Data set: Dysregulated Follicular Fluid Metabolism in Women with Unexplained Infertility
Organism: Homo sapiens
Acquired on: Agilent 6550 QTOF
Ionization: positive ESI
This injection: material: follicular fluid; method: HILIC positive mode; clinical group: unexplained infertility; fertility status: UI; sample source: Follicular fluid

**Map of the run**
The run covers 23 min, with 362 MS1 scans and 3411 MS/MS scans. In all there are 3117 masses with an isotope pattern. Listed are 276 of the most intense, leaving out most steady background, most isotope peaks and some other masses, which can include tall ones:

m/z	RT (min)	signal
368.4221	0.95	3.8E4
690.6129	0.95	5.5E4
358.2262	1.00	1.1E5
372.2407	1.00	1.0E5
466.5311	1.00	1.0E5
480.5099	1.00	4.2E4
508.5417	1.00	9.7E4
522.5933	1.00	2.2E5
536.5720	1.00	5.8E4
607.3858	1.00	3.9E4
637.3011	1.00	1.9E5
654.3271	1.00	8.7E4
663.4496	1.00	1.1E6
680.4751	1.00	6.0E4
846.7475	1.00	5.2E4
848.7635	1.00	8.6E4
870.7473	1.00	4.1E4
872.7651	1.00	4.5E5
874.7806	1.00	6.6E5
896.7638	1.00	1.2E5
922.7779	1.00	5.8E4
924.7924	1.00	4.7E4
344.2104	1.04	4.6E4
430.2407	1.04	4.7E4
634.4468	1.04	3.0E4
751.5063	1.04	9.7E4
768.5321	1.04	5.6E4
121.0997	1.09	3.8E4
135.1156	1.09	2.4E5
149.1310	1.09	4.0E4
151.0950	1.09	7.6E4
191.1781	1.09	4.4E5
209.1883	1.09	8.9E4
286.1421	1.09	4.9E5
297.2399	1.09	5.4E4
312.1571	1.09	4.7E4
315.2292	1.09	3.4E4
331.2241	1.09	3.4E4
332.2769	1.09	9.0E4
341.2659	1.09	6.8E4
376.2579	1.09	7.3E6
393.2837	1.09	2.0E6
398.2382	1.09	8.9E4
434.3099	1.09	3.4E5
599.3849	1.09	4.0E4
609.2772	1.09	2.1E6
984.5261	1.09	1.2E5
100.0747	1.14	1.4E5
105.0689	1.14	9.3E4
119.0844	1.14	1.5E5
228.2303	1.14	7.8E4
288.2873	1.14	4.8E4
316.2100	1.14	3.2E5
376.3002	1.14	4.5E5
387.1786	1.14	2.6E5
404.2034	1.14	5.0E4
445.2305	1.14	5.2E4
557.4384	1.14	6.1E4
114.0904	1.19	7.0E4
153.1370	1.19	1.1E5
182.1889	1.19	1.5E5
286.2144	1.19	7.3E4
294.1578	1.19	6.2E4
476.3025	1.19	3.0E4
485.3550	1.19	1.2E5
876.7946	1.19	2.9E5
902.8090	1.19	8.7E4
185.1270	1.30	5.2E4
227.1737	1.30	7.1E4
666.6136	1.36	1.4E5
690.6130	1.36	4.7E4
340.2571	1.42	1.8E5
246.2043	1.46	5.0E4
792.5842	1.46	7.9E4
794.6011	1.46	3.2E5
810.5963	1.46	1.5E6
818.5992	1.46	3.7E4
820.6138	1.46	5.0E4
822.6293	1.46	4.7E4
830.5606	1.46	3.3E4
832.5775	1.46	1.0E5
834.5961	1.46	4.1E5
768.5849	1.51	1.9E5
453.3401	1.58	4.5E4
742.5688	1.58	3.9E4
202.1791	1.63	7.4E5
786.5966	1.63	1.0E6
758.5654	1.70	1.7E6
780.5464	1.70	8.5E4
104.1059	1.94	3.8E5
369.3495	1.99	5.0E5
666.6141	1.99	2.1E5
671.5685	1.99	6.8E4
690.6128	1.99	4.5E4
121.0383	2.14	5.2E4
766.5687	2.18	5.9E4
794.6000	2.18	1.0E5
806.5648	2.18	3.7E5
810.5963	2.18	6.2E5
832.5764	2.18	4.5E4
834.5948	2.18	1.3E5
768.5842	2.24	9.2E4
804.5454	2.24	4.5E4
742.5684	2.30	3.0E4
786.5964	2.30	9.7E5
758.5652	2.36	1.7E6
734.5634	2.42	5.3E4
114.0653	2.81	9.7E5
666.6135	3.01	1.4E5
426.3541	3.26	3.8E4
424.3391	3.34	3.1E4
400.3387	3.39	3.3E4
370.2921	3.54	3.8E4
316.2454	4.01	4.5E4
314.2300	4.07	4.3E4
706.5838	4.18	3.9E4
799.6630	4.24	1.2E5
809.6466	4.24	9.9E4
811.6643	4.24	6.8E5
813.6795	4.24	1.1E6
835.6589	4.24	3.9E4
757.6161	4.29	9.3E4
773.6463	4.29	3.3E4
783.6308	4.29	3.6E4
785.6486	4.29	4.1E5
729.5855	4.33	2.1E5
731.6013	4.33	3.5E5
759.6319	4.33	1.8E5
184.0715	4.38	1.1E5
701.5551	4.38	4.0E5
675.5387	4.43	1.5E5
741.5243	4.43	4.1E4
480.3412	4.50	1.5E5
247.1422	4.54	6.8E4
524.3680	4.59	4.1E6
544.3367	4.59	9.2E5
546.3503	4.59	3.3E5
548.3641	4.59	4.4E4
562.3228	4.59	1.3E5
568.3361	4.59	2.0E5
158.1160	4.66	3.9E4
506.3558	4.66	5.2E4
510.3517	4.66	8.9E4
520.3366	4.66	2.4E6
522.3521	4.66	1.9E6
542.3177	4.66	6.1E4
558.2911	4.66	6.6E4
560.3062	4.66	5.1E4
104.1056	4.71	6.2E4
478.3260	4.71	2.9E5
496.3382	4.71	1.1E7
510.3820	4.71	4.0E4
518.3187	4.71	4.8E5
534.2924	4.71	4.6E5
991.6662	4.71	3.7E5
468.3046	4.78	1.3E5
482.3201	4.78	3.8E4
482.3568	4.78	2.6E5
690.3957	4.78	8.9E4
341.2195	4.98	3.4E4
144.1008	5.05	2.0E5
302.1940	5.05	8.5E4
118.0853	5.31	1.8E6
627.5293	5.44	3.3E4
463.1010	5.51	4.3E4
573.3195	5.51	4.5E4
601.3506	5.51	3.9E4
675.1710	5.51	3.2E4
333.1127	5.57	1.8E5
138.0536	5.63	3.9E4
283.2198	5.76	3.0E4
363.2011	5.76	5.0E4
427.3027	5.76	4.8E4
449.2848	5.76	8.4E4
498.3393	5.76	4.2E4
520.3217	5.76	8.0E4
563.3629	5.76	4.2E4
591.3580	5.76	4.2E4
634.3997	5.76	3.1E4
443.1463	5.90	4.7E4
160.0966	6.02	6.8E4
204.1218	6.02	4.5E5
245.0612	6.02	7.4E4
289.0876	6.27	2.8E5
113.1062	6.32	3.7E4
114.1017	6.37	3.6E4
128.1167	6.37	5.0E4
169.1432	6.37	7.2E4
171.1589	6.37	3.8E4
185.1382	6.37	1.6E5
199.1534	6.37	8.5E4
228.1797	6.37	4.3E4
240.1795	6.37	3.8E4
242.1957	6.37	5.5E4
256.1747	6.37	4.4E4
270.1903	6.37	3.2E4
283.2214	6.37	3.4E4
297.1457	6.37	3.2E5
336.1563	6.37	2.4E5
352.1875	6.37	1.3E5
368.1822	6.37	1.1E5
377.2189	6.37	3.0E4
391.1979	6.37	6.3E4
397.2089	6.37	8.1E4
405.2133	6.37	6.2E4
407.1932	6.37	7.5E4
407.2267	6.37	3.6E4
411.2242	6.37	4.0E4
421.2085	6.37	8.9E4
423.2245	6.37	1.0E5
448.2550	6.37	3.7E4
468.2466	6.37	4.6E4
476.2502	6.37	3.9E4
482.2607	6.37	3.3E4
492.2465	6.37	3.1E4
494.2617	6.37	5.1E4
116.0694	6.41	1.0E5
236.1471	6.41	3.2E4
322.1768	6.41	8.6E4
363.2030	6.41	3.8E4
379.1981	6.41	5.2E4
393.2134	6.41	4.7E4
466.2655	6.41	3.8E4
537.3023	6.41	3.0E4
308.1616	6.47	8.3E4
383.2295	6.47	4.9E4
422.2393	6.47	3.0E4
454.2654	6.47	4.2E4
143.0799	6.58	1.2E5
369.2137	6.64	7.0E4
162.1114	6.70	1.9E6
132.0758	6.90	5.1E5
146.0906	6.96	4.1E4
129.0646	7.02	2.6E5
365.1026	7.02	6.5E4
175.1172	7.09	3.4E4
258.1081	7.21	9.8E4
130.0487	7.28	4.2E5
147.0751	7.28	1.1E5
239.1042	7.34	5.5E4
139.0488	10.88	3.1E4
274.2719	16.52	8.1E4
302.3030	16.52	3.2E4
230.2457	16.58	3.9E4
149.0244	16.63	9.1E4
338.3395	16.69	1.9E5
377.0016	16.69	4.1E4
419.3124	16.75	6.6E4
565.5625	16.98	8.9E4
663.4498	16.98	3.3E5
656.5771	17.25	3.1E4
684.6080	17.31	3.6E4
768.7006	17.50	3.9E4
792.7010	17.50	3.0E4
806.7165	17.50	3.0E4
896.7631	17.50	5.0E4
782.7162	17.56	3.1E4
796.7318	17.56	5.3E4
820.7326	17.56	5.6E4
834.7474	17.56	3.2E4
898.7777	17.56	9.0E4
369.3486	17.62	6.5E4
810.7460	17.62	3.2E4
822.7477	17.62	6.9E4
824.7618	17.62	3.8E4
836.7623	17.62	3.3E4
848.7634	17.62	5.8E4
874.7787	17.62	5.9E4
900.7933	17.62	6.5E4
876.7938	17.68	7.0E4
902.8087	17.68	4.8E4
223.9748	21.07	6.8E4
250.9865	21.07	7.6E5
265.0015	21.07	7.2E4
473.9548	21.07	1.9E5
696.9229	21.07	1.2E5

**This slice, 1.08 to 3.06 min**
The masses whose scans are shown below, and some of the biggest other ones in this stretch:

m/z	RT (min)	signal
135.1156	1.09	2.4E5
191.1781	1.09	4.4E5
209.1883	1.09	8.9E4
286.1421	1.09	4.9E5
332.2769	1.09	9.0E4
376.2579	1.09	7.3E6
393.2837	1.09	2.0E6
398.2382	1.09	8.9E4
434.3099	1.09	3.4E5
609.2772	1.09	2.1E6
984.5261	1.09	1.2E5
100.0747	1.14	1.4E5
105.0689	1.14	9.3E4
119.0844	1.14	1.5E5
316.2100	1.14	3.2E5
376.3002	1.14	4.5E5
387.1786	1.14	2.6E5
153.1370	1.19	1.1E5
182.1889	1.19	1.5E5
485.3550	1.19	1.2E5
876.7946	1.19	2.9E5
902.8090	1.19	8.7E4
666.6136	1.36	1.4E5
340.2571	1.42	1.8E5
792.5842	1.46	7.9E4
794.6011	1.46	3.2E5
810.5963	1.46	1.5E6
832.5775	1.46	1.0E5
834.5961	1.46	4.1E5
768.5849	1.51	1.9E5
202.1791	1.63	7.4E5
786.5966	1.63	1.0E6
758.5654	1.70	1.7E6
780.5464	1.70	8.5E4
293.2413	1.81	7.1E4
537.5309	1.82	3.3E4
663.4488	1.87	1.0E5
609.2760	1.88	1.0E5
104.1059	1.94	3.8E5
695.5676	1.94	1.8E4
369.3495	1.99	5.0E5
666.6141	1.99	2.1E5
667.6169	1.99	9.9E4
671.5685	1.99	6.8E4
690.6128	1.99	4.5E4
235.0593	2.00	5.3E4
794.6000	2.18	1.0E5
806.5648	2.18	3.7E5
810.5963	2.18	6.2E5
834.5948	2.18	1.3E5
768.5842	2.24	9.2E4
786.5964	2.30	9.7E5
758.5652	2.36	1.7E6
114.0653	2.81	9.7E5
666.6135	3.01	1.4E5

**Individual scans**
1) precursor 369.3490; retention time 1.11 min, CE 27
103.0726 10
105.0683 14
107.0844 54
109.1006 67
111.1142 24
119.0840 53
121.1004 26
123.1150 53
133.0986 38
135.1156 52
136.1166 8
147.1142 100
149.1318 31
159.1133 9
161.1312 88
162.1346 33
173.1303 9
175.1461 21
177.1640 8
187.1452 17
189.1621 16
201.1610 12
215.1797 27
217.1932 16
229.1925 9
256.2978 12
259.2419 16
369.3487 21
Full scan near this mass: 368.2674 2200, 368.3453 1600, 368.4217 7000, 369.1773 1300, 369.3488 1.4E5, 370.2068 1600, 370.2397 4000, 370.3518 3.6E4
The ion is C27H45+. Class: Steroids and steroid derivatives.
Peaks:
- 369.3487 = precursor
- 229.1925 = C17H25+
- 217.1932 = C16H25+
- 201.1610 = C15H21+
- 189.1621 = C14H21+
- 187.1452 = C14H19+
- 175.1461 = C13H19+
- 173.1303 = C13H17+
- 161.1312 = C12H17+
- 149.1318 = C11H17+
- 147.1142 = C11H15+
- 135.1156 = C10H15+
- 123.1150 = C9H15+
- 121.1004 = C9H13+
- 119.0840 = C9H11+
- 109.1006 = C8H13+
- 107.0844 = C8H11+
- 105.0683 = C8H9+

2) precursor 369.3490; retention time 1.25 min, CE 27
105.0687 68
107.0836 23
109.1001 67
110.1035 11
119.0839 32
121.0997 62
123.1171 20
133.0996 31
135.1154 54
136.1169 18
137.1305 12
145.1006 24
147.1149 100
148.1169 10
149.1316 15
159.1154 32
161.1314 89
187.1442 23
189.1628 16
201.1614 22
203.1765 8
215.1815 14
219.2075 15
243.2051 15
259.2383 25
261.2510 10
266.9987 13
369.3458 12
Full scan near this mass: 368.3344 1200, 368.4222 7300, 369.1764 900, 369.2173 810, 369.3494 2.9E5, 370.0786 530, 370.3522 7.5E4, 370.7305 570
The ion is C27H45+. Class: Steroids and steroid derivatives.
Peaks:
- 369.3458 = precursor
- 259.2383 = C19H31+
- 219.2075 = C16H27+
- 203.1765 = C15H23+
- 201.1614 = C15H21+
- 161.1314 = C12H17+
- 159.1154 = C12H15+
- 149.1316 = C11H17+
- 147.1149 = C11H15+
- 137.1305 = C10H17+
- 135.1154 = C10H15+
- 133.0996 = C10H13+
- 121.0997 = C9H13+
- 119.0839 = C9H11+
- 109.1001 = C8H13+
- 107.0836 = C8H11+
- 105.0687 = C8H9+

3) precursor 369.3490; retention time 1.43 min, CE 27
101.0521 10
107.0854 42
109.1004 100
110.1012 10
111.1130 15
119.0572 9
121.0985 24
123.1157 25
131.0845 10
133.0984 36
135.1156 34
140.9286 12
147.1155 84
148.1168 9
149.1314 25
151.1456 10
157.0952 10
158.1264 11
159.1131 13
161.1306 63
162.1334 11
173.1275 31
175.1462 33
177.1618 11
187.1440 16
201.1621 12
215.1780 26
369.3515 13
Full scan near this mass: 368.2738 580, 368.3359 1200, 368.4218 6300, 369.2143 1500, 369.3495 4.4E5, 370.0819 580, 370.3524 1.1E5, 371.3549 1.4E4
The ion is C27H45+.
Peaks:
- 369.3515 = precursor
- 215.1780 = C16H23+
- 201.1621 = C15H21+
- 177.1618 = C13H21+
- 175.1462 = C13H19+
- 161.1306 = C12H17+
- 151.1456 = C11H19+
- 149.1314 = C11H17+
- 147.1155 = C11H15+
- 135.1156 = C10H15+
- 131.0845 = C10H11+
- 123.1157 = C9H15+
- 109.1004 = C8H13+

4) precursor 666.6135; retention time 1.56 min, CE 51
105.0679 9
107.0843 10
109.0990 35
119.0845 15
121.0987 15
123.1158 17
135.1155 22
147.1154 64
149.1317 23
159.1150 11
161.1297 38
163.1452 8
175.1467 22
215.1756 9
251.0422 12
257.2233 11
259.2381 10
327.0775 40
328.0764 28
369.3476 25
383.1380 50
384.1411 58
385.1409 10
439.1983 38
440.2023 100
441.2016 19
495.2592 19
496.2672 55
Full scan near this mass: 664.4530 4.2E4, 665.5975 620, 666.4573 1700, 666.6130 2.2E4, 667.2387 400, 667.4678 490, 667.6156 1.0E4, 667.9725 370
Tentative composition C45H80NO2+. Much of the strong signal is not assigned to this ion.

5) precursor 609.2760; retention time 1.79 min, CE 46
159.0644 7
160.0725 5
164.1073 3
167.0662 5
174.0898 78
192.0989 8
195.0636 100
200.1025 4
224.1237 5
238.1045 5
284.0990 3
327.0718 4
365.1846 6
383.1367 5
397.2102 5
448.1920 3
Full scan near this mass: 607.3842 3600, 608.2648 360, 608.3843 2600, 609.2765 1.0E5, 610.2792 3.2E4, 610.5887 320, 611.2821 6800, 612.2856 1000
Reserpine, COC(=O)C1C2CC3c4[nH]c5cc(OC)ccc5c4CCN3CC2CC(OC(=O)c2cc(OC)c(OC)c(OC)c2)C1OC or a close isomer (C33H40N2O9, [M+H]+).
Peaks:
- 238.1045 = C12H16NO4+
- 195.0636 = C10H11O4+
- 192.0989 = C11H14NO2+
- 174.0898 = C11H12NO+
- 159.0644 = C7H11O4+
Ranked candidates for C33H40N2O9 [M+H]+:
- Reserpine, COC(=O)C1C2CC3c4[nH]c5cc(OC)ccc5c4CCN3CC2CC(OC(=O)c2cc(OC)c(OC)c(OC)c2)C1OC, p=0.45
- Methoserpidine, COC(=O)C1C2CC3c4[nH]c5ccc(OC)cc5c4CCN3CC2CC(OC(=O)c2cc(OC)c(OC)c(OC)c2)C1OC, p=0.09
- other, p=0.46

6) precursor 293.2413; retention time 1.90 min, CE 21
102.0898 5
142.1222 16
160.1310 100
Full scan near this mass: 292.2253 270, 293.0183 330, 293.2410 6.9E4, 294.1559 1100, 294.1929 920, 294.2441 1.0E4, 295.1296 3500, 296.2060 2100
[M+H]+ of C14H32N2O4; a weak lead is Edetol, CC(O)CN(CCN(CC(C)O)CC(C)O)CC(C)O or something close to it. This scan alone may not settle the call.
Peaks:
- 160.1310 = C8H18NO2+
- 102.0898 = C5H12NO+
Ranked candidates for C14H32N2O4 [M+H]+:
- Edetol, CC(O)CN(CCN(CC(C)O)CC(C)O)CC(C)O, p=0.31
- OCCCN(CCCO)CCN(CCCO)CCCO, p=0.05
- other, p=0.64

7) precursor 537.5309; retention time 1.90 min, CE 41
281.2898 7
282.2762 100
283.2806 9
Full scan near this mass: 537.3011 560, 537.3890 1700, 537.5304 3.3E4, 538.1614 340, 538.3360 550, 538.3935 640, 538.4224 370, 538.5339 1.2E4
The ion is C34H69N2O2+. This scan alone may not settle the call.
Peaks:
- 282.2762 = C18H36NO+

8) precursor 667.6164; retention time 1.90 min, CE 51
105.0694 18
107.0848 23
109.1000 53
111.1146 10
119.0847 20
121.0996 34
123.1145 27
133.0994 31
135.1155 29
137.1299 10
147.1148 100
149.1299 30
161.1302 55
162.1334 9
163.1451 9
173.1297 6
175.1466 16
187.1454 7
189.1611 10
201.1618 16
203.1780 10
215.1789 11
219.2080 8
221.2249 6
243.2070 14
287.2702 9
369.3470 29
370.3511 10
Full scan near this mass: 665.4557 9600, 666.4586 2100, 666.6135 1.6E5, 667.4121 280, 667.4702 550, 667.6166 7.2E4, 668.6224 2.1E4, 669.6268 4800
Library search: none. No confident formula. Fragments with one fitting formula: 147.1148 C11H15+, 135.1155 C10H15+, 133.0994 C10H13+, 121.0996 C9H13+, 109.1000 C8H13+.

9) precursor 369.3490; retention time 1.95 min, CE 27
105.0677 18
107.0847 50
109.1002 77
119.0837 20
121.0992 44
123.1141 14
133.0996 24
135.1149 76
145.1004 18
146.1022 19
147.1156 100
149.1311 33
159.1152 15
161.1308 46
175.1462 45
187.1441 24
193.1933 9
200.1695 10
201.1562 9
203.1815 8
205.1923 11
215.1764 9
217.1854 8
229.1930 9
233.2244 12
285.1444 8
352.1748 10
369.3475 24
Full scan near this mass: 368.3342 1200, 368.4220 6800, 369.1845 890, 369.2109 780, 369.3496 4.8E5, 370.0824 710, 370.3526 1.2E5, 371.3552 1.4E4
The ion is C27H45+.
Peaks:
- 369.3475 = precursor
- 233.2244 = C17H29+
- 229.1930 = C17H25+
- 215.1764 = C16H23+
- 205.1923 = C15H25+
- 193.1933 = C14H25+
- 175.1462 = C13H19+
- 161.1308 = C12H17+
- 159.1152 = C12H15+
- 149.1311 = C11H17+
- 147.1156 = C11H15+
- 145.1004 = C11H13+
- 135.1149 = C10H15+
- 133.0996 = C10H13+
- 121.0992 = C9H13+
- 119.0837 = C9H11+
- 109.1002 = C8H13+
- 107.0847 = C8H11+

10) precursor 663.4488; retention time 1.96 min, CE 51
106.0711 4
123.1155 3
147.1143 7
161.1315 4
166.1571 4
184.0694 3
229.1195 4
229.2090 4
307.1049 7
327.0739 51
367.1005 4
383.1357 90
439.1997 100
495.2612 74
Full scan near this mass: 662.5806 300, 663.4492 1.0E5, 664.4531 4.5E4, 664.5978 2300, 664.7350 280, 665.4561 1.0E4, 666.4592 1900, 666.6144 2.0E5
Likely Tris(2,4-di-tert-butylphenyl)phosphate, CC(C)(C)c1ccc(OP(=O)(Oc2ccc(C(C)(C)C)cc2C(C)(C)C)Oc2ccc(C(C)(C)C)cc2C(C)(C)C)c(C(C)(C)C)c1 or a close isomer (C42H63O4P, [M+H]+).
Peaks:
- 495.2612 = C30H40O4P+
- 439.1997 = C26H32O4P+
- 383.1357 = C22H24O4P+
- 327.0739 = C18H16O4P+
- 147.1143 = C11H15+
Ranked candidates for C42H63O4P [M+H]+:
- Tris(2,4-di-tert-butylphenyl)phosphate, CC(C)(C)c1ccc(OP(=O)(Oc2ccc(C(C)(C)C)cc2C(C)(C)C)Oc2ccc(C(C)(C)C)cc2C(C)(C)C)c(C(C)(C)C)c1, p=0.42
- tris(3,5-ditert-butylphenyl) phosphate, CC(C)(C)c1cc(OP(=O)(Oc2cc(C(C)(C)C)cc(C(C)(C)C)c2)Oc2cc(C(C)(C)C)cc(C(C)(C)C)c2)cc(C(C)(C)C)c1, p=0.03
- other, p=0.55

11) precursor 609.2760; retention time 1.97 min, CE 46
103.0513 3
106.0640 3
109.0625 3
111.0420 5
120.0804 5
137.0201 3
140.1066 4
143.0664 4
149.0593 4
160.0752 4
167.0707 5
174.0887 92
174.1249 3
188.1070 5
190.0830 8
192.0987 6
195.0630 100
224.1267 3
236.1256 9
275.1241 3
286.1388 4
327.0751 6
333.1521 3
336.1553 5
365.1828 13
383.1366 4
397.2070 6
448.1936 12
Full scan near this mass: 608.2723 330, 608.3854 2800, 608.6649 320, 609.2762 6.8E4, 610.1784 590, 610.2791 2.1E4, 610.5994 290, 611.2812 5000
Reserpine, COC(=O)C1C2CC3c4[nH]c5cc(OC)ccc5c4CCN3CC2CC(OC(=O)c2cc(OC)c(OC)c(OC)c2)C1OC or a close isomer (C33H40N2O9, [M+H]+).
Peaks:
- 448.1936 = C26H28N2O5+•
- 397.2070 = C23H29N2O4+
- 365.1828 = C22H25N2O3+
- 336.1553 = C21H22NO3+
- 236.1256 = C13H18NO3+
- 195.0630 = C10H11O4+
- 174.0887 = C11H12NO+
- 120.0804 = C8H10N+
- 111.0420 = C6H7O2+
Ranked candidates for C33H40N2O9 [M+H]+:
- Reserpine, COC(=O)C1C2CC3c4[nH]c5cc(OC)ccc5c4CCN3CC2CC(OC(=O)c2cc(OC)c(OC)c(OC)c2)C1OC, p=0.45
- Methoserpidine, COC(=O)C1C2CC3c4[nH]c5ccc(OC)cc5c4CCN3CC2CC(OC(=O)c2cc(OC)c(OC)c(OC)c2)C1OC, p=0.09
- other, p=0.46

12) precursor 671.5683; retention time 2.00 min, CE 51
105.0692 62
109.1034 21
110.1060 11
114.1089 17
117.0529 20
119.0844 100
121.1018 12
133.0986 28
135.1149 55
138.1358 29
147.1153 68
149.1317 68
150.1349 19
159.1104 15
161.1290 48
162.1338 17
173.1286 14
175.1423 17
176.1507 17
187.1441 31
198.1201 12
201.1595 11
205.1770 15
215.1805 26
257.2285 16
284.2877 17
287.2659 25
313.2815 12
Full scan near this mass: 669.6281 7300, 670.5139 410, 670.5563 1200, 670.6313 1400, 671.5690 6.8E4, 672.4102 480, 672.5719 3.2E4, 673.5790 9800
Likely the lipid CE 18:2 (C45H76O2, [M+Na]+). Another ion of the same compound would help confirm this.
Peaks:
- 149.1317 = C11H17+
- 147.1153 = C11H15+
- 135.1149 = C10H15+
- 119.0844 = C9H11+
- 105.0692 = C8H9+

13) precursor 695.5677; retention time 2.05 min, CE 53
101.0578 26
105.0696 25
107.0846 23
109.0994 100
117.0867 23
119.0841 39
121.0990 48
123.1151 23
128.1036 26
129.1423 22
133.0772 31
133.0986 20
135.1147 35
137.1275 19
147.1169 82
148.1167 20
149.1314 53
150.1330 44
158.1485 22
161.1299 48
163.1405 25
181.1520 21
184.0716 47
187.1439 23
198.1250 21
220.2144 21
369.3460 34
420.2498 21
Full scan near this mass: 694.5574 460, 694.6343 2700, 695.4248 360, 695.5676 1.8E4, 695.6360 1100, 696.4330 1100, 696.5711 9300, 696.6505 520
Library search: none. No confident formula. Fragments with one fitting formula: 123.1151 C9H15+, 119.0841 C9H11+, 107.0846 C8H11+.

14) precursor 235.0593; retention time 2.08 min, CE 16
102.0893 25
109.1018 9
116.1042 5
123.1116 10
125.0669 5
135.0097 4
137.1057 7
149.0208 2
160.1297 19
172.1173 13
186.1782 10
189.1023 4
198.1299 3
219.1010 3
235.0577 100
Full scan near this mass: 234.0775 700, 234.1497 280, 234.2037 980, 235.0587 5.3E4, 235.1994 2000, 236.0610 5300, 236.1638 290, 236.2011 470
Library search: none. No confident formula.

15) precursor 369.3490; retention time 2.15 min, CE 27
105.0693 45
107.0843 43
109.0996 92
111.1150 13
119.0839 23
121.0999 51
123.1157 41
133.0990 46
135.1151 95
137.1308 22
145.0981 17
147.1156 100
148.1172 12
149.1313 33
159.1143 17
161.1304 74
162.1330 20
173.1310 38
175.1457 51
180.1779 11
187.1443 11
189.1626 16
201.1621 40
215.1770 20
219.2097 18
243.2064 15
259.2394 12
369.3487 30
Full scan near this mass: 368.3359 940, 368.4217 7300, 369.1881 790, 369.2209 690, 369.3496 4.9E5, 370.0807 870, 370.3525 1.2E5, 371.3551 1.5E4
The ion is C27H45+.
Peaks:
- 369.3487 = precursor
- 259.2394 = C19H31+
- 215.1770 = C16H23+
- 201.1621 = C15H21+
- 189.1626 = C14H21+
- 175.1457 = C13H19+
- 173.1310 = C13H17+
- 161.1304 = C12H17+
- 159.1143 = C12H15+
- 149.1313 = C11H17+
- 147.1156 = C11H15+
- 137.1308 = C10H17+
- 135.1151 = C10H15+
- 133.0990 = C10H13+
- 123.1157 = C9H15+
- 121.0999 = C9H13+
- 119.0839 = C9H11+
- 111.1150 = C8H15+
- 109.0996 = C8H13+
- 107.0843 = C8H11+
- 105.0693 = C8H9+

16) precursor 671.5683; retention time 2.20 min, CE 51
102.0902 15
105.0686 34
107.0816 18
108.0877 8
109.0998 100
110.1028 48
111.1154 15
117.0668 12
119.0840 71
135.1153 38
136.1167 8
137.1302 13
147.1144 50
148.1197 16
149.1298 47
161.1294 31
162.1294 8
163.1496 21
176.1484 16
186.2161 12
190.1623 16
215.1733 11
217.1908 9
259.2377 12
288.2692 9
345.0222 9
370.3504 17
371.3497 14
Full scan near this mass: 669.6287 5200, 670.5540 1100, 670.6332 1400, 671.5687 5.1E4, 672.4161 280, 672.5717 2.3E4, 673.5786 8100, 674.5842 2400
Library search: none. No confident formula. Fragments with one fitting formula: 135.1153 C10H15+, 119.0840 C9H11+, 111.1154 C8H15+, 109.0998 C8H13+, 105.0686 C8H9+, 102.0902 C5H12NO+.

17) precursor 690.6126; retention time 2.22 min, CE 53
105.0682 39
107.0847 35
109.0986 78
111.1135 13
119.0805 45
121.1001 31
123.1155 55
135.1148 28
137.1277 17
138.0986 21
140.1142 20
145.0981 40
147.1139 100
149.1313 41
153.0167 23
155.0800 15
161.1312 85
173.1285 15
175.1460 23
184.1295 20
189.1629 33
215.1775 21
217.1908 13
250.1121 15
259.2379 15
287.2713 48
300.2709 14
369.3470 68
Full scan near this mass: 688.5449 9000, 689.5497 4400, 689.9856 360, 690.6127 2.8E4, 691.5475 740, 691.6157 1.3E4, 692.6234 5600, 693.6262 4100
Level 3: CE 20:4 | C47H76O2 | [M+NH4]+. The chain is known only by its carbons and double bonds.
Peaks:
- 369.3470 = C27H45+
- 215.1775 = C16H23+
- 175.1460 = C13H19+
- 161.1312 = C12H17+
- 149.1313 = C11H17+
- 135.1148 = C10H15+
- 123.1155 = C9H15+
- 121.1001 = C9H13+
- 107.0847 = C8H11+
- 105.0682 = C8H9+

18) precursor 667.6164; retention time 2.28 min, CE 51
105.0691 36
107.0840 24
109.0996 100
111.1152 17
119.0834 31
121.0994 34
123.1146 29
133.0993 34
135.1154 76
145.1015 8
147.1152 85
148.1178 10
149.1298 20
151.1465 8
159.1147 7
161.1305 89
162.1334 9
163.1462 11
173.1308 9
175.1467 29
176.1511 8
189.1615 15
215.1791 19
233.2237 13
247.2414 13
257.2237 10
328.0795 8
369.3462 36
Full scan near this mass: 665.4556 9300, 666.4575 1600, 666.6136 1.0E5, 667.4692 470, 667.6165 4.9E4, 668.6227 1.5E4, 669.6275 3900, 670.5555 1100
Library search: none. Tentative formulas, best first: C46H83S+ 0.22. Fragments with one fitting formula: 173.1308 C13H17+, 163.1462 C12H19+, 161.1305 C12H17+, 159.1147 C12H15+, 151.1465 C11H19+, 147.1152 C11H15+, 135.1154 C10H15+, 133.0993 C10H13+, 121.0994 C9H13+, 111.1152 C8H15+, 109.0996 C8H13+, 107.0840 C8H11+, 105.0691 C8H9+.

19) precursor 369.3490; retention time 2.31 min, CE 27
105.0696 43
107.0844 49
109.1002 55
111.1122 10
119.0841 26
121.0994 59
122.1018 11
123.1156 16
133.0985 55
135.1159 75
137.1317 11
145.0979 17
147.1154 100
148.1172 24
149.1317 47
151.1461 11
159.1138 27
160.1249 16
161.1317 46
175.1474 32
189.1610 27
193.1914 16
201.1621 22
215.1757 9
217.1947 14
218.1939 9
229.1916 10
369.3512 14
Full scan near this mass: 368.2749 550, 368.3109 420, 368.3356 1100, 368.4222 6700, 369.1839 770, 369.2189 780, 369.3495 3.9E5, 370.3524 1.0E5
The ion is C27H45+.
Peaks:
- 369.3512 = precursor
- 229.1916 = C17H25+
- 201.1621 = C15H21+
- 189.1610 = C14H21+
- 161.1317 = C12H17+
- 151.1461 = C11H19+
- 149.1317 = C11H17+
- 147.1154 = C11H15+
- 137.1317 = C10H17+
- 135.1159 = C10H15+
- 123.1156 = C9H15+
- 121.0994 = C9H13+
- 119.0841 = C9H11+
- 109.1002 = C8H13+
- 107.0844 = C8H11+
- 105.0696 = C8H9+

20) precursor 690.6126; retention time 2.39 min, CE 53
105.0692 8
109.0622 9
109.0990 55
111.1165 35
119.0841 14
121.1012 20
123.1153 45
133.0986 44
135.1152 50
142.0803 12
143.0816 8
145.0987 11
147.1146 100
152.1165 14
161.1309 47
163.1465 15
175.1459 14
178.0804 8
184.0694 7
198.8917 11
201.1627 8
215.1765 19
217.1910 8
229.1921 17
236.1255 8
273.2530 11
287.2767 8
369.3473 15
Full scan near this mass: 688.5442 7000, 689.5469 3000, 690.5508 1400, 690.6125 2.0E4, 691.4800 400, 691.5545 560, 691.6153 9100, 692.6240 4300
C47H80NO2+; most likely C47H76O2 as [M+NH4]+. No structure assigned. This scan alone may not settle the call.
Peaks:
- 369.3473 = C27H45+
- 229.1921 = C17H25+
- 215.1765 = C16H23+
- 175.1459 = C13H19+
- 163.1465 = C12H19+
- 161.1309 = C12H17+
- 147.1146 = C11H15+
- 145.0987 = C11H13+
- 135.1152 = C10H15+
- 123.1153 = C9H15+
- 119.0841 = C9H11+
- 111.1165 = C8H15+
- 109.0990 = C8H13+
- 105.0692 = C8H9+

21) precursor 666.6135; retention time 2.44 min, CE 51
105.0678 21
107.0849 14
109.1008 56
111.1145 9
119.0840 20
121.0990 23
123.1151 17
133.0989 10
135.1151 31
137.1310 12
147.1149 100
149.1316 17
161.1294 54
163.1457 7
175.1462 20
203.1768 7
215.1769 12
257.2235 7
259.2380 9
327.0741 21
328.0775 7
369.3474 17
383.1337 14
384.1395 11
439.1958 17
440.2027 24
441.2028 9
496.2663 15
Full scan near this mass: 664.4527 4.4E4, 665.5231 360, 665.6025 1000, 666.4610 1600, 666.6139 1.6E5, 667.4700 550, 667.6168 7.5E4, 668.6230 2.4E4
This mass peaks at the same time as that of scan 12, and together they fit one molecule, C45H76O2, as [M+Na]+ there and [M+NH4]+ here. Likely the lipid CE 18:2 (C45H76O2, [M+NH4]+).
Peaks:
- 369.3474 = C27H45+
- 257.2235 = C19H29+
- 215.1769 = C16H23+
- 203.1768 = C15H23+
- 175.1462 = C13H19+
- 163.1457 = C12H19+
- 149.1316 = C11H17+
- 147.1149 = C11H15+
- 137.1310 = C10H17+
- 135.1151 = C10H15+
- 133.0989 = C10H13+
- 123.1151 = C9H15+
- 121.0990 = C9H13+
- 119.0840 = C9H11+
- 109.1008 = C8H13+
- 107.0849 = C8H11+
- 105.0678 = C8H9+

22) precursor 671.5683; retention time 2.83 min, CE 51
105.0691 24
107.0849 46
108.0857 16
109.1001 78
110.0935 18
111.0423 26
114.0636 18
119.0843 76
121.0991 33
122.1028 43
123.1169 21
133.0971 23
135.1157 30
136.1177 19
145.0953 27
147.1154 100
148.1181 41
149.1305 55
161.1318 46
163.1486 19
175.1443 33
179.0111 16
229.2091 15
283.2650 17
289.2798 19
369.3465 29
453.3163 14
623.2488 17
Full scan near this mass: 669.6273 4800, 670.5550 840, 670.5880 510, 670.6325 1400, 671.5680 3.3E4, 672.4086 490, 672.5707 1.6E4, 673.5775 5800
Likely the lipid CE 18:2 (C45H76O2, [M+Na]+). Another ion of the same compound would help confirm this.
Peaks:
- 369.3465 = C27H45+
- 149.1305 = C11H17+
- 147.1154 = C11H15+
- 135.1157 = C10H15+
- 121.0991 = C9H13+
- 119.0843 = C9H11+
- 111.0423 = C6H7O2+
- 109.1001 = C8H13+
- 107.0849 = C8H11+
- 105.0691 = C8H9+

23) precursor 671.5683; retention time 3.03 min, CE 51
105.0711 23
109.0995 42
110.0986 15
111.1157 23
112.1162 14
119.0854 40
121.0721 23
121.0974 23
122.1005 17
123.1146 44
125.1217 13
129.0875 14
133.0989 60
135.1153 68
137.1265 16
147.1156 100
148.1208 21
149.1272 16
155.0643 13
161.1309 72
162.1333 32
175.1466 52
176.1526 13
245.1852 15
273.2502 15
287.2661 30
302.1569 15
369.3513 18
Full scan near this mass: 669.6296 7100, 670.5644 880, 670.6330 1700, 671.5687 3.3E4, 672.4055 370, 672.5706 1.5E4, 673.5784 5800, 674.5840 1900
A weak lead: CE 18:2, C45H76O2, [M+Na]+. Another ion of the same compound would help confirm this.
Peaks:
- 245.1852 = C15H26NaO+
- 175.1466 = C13H19+
- 161.1309 = C12H17+
- 147.1156 = C11H15+
- 135.1153 = C10H15+
- 133.0989 = C10H13+
- 123.1146 = C9H15+
- 111.1157 = C8H15+
- 109.0995 = C8H13+

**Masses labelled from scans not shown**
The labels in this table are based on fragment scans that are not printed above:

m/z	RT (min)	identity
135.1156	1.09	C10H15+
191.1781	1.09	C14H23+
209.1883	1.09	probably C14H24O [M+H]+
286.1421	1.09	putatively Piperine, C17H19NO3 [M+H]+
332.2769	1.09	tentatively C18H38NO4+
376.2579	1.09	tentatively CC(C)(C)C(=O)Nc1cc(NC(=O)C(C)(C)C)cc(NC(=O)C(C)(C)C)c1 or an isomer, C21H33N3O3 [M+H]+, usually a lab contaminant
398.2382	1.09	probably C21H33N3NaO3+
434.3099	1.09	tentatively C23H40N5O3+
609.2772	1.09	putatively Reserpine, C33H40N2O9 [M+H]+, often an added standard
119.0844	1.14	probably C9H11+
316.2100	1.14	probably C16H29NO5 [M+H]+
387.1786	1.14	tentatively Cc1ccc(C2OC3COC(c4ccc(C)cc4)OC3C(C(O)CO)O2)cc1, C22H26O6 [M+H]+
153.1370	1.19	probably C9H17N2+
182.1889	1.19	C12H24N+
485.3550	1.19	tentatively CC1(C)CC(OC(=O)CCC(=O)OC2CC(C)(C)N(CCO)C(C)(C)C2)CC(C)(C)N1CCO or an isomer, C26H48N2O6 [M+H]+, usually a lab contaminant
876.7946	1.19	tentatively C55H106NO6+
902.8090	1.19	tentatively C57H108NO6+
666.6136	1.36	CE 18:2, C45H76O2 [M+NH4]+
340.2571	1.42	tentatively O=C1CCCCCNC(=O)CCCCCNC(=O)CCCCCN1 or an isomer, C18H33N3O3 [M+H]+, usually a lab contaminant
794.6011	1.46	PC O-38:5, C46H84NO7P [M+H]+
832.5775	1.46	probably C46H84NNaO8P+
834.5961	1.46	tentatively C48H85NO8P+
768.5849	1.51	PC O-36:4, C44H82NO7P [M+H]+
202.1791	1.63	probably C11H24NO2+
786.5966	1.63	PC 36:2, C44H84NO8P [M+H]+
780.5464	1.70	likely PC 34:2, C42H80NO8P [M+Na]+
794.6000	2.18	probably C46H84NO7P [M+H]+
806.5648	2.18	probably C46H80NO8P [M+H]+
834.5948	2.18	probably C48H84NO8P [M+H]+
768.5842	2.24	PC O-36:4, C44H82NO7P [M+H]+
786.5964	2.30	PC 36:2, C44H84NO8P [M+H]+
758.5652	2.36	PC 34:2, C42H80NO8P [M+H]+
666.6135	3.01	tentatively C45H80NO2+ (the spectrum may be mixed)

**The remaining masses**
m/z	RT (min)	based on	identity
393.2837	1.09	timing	probably [M+NH4]+ of the molecule that gives 376.2579 (C21H33N3O3), usually a lab contaminant
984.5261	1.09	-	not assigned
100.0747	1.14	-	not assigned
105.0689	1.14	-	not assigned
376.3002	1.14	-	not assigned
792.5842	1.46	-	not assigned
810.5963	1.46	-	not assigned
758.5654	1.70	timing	probably [M+H]+ of the molecule that gives 780.5464 (likely PC 34:2)
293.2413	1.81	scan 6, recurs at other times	tentatively Edetol or an isomer, C14H32N2O4 [M+H]+, usually a lab contaminant (perhaps background, or a peak's tail)
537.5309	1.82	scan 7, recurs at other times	probably C34H69N2O2+ (perhaps background, or a peak's tail)
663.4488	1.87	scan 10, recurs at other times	likely Tris(2,4-di-tert-butylphenyl)phosphate or an isomer, C42H63O4P [M+H]+, usually a lab contaminant (perhaps background, or a peak's tail)
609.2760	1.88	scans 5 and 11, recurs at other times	Reserpine or an isomer, C33H40N2O9 [M+H]+, often an added standard (perhaps background, or a peak's tail)
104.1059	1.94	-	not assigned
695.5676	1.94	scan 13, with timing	probably [M+Na]+ of the molecule that gives 690.6128 (CE 20:4)
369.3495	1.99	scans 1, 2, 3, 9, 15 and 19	C27H45+
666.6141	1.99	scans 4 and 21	likely CE 18:2, C45H76O2 [M+NH4]+
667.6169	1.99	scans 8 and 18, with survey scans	probably an isotope peak of 666.6141
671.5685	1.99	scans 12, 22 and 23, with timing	probably [M+Na]+ of the molecule that gives 666.6141 (likely CE 18:2)
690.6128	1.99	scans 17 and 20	CE 20:4, C47H76O2 [M+NH4]+
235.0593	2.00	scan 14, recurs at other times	not assigned (perhaps background, or a peak's tail)
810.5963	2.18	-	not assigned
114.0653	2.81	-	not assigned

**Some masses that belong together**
- At 1.09 min, 2 masses probably come from one molecule, tentatively CC(C)(C)C(=O)Nc1cc(NC(=O)C(C)(C)C)cc(NC(=O)C(C)(C)C)c1 or an isomer (C21H33N3O3), usually a lab contaminant: 376.2579 [M+H]+ and 393.2837 [M+NH4]+.
- At 1.70 min, 2 masses probably come from one molecule, likely PC 34:2 (C42H80NO8P): 780.5464 [M+Na]+ and 758.5654 [M+H]+.
- At 1.99 min, 2 masses probably come from one molecule, likely CE 18:2 (C45H76O2): 666.6141 [M+NH4]+ and 671.5685 [M+Na]+.
- At 1.99 min, 2 masses probably come from one molecule, CE 20:4 (C47H76O2): 690.6128 [M+NH4]+ and 695.5676 [M+Na]+.